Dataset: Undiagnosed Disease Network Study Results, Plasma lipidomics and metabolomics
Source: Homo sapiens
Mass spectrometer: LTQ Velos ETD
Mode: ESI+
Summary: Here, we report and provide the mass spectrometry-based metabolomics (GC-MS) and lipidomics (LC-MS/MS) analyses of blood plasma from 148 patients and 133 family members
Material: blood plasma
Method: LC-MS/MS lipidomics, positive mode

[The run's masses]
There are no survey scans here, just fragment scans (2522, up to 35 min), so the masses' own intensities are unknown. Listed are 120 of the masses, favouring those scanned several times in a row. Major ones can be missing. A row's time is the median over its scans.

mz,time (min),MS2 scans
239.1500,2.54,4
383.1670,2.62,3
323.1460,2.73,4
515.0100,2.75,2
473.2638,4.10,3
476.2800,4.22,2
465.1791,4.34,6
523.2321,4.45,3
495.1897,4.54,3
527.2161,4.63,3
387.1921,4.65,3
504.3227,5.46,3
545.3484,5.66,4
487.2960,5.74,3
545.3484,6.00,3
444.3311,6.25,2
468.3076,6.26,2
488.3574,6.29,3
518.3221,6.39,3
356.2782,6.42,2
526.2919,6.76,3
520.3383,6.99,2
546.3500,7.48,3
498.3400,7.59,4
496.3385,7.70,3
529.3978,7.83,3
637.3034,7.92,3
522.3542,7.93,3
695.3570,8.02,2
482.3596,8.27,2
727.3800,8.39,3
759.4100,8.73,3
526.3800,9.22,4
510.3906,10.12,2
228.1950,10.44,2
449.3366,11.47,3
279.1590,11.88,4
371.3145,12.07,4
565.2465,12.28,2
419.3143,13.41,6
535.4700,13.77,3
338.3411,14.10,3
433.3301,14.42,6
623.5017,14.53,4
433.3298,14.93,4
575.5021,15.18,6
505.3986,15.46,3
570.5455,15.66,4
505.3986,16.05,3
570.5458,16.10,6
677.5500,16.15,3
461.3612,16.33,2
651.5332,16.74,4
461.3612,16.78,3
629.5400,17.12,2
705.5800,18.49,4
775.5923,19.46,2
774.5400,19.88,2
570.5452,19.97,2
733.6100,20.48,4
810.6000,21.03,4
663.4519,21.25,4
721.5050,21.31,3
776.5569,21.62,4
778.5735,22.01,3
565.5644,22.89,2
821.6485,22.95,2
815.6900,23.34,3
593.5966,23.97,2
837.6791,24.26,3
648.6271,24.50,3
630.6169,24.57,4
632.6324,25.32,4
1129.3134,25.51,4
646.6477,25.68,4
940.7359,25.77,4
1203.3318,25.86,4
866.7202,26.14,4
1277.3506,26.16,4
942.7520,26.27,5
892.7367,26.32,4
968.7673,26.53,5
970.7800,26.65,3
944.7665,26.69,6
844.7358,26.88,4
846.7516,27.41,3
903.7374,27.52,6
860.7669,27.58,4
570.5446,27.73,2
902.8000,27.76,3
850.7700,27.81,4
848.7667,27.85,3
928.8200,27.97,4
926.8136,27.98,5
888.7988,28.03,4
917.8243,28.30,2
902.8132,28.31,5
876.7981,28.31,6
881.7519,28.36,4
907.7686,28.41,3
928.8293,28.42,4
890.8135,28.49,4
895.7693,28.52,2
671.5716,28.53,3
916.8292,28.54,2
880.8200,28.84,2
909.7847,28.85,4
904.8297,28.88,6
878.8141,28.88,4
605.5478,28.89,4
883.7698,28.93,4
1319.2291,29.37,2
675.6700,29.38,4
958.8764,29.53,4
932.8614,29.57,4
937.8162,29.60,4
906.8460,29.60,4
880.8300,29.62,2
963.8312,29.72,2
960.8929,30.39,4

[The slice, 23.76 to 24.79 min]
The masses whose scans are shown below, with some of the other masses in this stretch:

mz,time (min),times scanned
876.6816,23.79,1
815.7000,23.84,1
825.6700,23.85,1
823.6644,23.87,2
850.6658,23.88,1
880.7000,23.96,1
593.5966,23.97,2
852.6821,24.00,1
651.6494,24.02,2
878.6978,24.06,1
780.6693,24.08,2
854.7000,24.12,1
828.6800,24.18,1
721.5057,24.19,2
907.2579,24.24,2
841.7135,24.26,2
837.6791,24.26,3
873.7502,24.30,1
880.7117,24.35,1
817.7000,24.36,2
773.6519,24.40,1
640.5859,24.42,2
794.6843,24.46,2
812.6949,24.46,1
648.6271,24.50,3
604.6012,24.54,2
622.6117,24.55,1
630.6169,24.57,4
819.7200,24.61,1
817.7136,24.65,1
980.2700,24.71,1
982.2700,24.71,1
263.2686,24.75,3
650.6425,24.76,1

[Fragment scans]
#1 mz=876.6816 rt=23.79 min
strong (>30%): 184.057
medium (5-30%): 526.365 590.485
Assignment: Ion formula probably C52H95NO7P+. This scan alone may not settle the call.

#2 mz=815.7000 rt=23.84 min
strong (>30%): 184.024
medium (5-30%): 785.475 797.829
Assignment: Ion formula probably C47H96N2O6P+. This scan alone may not settle the call.

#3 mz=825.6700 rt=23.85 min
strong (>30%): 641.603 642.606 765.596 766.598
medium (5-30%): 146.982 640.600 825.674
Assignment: Tentatively the lipid SM 41:1;O2 (C46H93N2O6P, [M+Na]+). The selected precursor is its M+2 isotope peak. (p = 0.69)

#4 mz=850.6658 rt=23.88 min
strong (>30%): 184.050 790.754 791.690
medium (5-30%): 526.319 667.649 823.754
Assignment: Ion formula probably C50H93NO7P+. This scan alone may not settle the call. Some main peaks are unassigned, so the spectrum may be mixed.

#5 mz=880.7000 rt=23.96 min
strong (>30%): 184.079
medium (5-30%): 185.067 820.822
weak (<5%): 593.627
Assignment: Ion formula probably C52H97NO7P+. The selected precursor is its M+2 isotope peak.

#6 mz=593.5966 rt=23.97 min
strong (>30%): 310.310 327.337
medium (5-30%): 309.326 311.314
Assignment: [M+H]+ of C38H76N2O2; probably CCCCCCCCCCCCCCCCCC(=O)NCCNC(=O)CCCCCCCCCCCCCCCCC or a near isomer. (p = 0.75) Likely class: Fatty Acyls.

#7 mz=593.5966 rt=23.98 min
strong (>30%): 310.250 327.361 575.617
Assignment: Likely formula C38H76N2O2 ([M+H]+, ion C38H77N2O2+). This scan alone may not settle the call. (p = 0.73).
Structure candidates for C38H76N2O2 [M+H]+, most likely first:
CCCCCCCCCCCCCCCCCC(=O)NCCNC(=O)CCCCCCCCCCCCCCCCC, p=32%
CC(C)CCCCCCCCCCCCCCC(=O)NCCNC(=O)CCCCCCCCCCCCCCC(C)C, p=5%
other, p=63%

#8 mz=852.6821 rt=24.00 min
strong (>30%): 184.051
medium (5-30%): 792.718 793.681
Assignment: Likely the lipid PC O-42:4 (C50H94NO7P, [M+H]+). This scan alone may not settle the call. (p = 0.79)

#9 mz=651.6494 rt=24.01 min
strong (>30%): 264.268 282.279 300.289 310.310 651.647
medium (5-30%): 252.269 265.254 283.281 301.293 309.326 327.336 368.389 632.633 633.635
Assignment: Likely inorganic or metal-containing ion. This scan alone may not settle the call. (p = 0.78)

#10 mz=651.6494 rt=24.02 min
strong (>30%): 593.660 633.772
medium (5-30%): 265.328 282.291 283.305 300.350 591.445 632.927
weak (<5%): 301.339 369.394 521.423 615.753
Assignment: Likely inorganic or metal-containing ion. This scan alone may not settle the call. (p = 0.78)

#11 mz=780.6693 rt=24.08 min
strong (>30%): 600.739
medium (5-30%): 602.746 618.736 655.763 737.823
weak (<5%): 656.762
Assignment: Composition C47H90NO7+; not identified further. This scan alone may not settle the call. Some main peaks are unassigned, so the spectrum may be mixed.

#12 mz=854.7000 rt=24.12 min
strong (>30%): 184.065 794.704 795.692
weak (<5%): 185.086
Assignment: Ion formula probably C50H97NO7P+. This scan alone may not settle the call. (p = 0.79)

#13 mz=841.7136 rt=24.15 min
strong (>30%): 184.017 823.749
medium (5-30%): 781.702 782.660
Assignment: Ion formula probably C49H98N2O6P+. This scan alone may not settle the call.

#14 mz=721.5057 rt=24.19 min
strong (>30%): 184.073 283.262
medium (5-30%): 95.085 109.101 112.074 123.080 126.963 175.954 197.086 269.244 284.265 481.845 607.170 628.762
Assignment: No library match. No confident formula. Low-mass fragments fit 123.080 C8H11O+, 109.101 C8H13+, 95.085 C7H11+.

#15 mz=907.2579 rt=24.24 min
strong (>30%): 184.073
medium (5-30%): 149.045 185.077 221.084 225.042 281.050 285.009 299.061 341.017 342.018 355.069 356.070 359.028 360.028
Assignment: Likely siloxane background ion. (p = 0.95)

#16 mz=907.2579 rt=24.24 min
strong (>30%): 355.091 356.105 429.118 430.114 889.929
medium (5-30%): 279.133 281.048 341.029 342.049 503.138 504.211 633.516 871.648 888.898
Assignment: Likely siloxane background ion. This scan alone may not settle the call. (p = 0.93)

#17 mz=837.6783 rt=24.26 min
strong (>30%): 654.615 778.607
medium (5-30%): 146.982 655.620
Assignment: Likely the lipid SM 42:1;O2 (C47H95N2O6P, [M+Na]+). (p = 0.83)

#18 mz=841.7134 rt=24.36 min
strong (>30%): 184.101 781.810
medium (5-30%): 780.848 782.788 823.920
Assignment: Ion formula probably C49H98N2O6P+. This scan alone may not settle the call. Some main peaks are unassigned, so the spectrum may be mixed.

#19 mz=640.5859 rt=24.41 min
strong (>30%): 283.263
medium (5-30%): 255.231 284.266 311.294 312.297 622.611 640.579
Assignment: Ion formula probably C39H78NO5+.

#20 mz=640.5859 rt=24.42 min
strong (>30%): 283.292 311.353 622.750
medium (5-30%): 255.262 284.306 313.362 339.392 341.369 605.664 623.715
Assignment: Ion formula probably C39H78NO5+. Some main peaks are unassigned, so the spectrum may be mixed.

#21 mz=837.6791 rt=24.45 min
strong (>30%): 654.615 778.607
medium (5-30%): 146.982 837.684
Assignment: Likely the lipid SM 42:1;O2 (C47H95N2O6P, [M+Na]+). (p = 0.83)

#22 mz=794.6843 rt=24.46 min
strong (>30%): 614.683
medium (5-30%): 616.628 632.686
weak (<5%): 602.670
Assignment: Ion formula probably C48H92NO7+. This scan alone may not settle the call.

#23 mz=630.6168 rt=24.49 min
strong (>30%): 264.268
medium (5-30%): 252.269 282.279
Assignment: Fragment formulas: 282.279 C18H36NO+, 264.268 C18H34N+, 252.269 C17H34N+. Tentatively the lipid Cer 42:2;O2 (C42H81NO3, [M+H-H2O]+). (p = 0.67)

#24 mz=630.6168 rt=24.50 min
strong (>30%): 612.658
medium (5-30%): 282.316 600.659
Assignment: Composition C42H80NO2+; not identified further. This scan alone may not settle the call. Some main peaks are unassigned, so the spectrum may be mixed.

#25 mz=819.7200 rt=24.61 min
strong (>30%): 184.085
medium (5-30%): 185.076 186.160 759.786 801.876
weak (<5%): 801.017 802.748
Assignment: Tentatively the lipid SM 42:0;O2 (C47H97N2O6P, [M+H]+). The selected precursor is its M+2 isotope peak. (p = 0.55)

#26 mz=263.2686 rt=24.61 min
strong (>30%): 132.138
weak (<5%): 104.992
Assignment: Ion formula probably C14H35N2O2+. (p = 0.74)

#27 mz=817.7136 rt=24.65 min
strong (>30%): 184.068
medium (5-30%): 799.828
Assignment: Ion formula probably C47H98N2O6P+. This scan alone may not settle the call.

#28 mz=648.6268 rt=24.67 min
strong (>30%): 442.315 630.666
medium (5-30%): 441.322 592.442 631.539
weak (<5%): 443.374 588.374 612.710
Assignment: Appears at about the same time as scan 23, and together they fit one molecule, C42H81NO3, as [M+H-H2O]+ there and [M+H]+ here. So this ion is probably C42H82NO3+.

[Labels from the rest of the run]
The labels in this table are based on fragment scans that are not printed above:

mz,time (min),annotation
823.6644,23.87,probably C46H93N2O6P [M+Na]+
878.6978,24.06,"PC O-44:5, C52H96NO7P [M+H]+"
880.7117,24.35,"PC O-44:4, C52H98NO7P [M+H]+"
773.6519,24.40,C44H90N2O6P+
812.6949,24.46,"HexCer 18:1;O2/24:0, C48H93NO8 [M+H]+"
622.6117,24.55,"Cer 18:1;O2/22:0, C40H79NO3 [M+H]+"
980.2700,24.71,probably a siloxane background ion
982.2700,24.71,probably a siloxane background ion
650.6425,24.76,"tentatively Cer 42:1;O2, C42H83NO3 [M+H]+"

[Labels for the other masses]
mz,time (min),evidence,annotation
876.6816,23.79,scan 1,tentatively C52H95NO7P+
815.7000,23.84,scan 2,tentatively C47H96N2O6P+
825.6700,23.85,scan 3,perhaps an isotope peak of C46H93N2NaO6P+
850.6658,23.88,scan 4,tentatively C50H93NO7P+ (the spectrum may be mixed)
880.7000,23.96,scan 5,perhaps an isotope peak of C52H97NO7P+
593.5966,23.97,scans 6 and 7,"likely CCCCCCCCCCCCCCCCCC(=O)NCCNC(=O)CCCCCCCCCCCCCCCCC or an isomer, C38H76N2O2 [M+H]+, usually a lab contaminant"
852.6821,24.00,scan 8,"likely PC O-42:4, C50H94NO7P [M+H]+"
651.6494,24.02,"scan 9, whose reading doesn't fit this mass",unknown
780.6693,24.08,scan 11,probably C47H90NO7+ (the spectrum may be mixed)
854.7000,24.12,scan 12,tentatively C50H97NO7P+
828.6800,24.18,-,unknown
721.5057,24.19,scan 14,unknown
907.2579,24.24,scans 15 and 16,probably a siloxane background ion
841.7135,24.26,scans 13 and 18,tentatively C49H98N2O6P+
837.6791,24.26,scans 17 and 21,"likely SM 42:1;O2, C47H95N2O6P [M+Na]+"
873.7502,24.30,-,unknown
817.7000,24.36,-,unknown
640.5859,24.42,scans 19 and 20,tentatively C39H78NO5+
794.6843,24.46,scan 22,tentatively C48H92NO7+
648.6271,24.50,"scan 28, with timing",probably [M+H]+ of the molecule that gives 630.6169 (tentatively Cer 42:2;O2)
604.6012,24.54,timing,probably [M+H-H2O]+ of the molecule that gives 622.6117 (Cer 18:1;O2/22:0)
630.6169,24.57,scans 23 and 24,"tentatively Cer 42:2;O2, C42H81NO3 [M+H-H2O]+"
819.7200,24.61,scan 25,perhaps an isotope peak of C47H98N2O6P+
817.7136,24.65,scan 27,tentatively C47H98N2O6P+
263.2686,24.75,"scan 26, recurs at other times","tentatively C14H35N2O2+ (perhaps background, or a peak's tail)"

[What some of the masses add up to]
- At 24.55 min, 2 masses probably come from one molecule, Cer 18:1;O2/22:0 (C40H79NO3): 622.6117 [M+H]+ and 604.6012 [M+H-H2O]+.
- At 24.57 min, 2 masses probably come from one molecule, tentatively Cer 42:2;O2 (C42H81NO3): 630.6169 [M+H-H2O]+ and 648.6271 [M+H]+.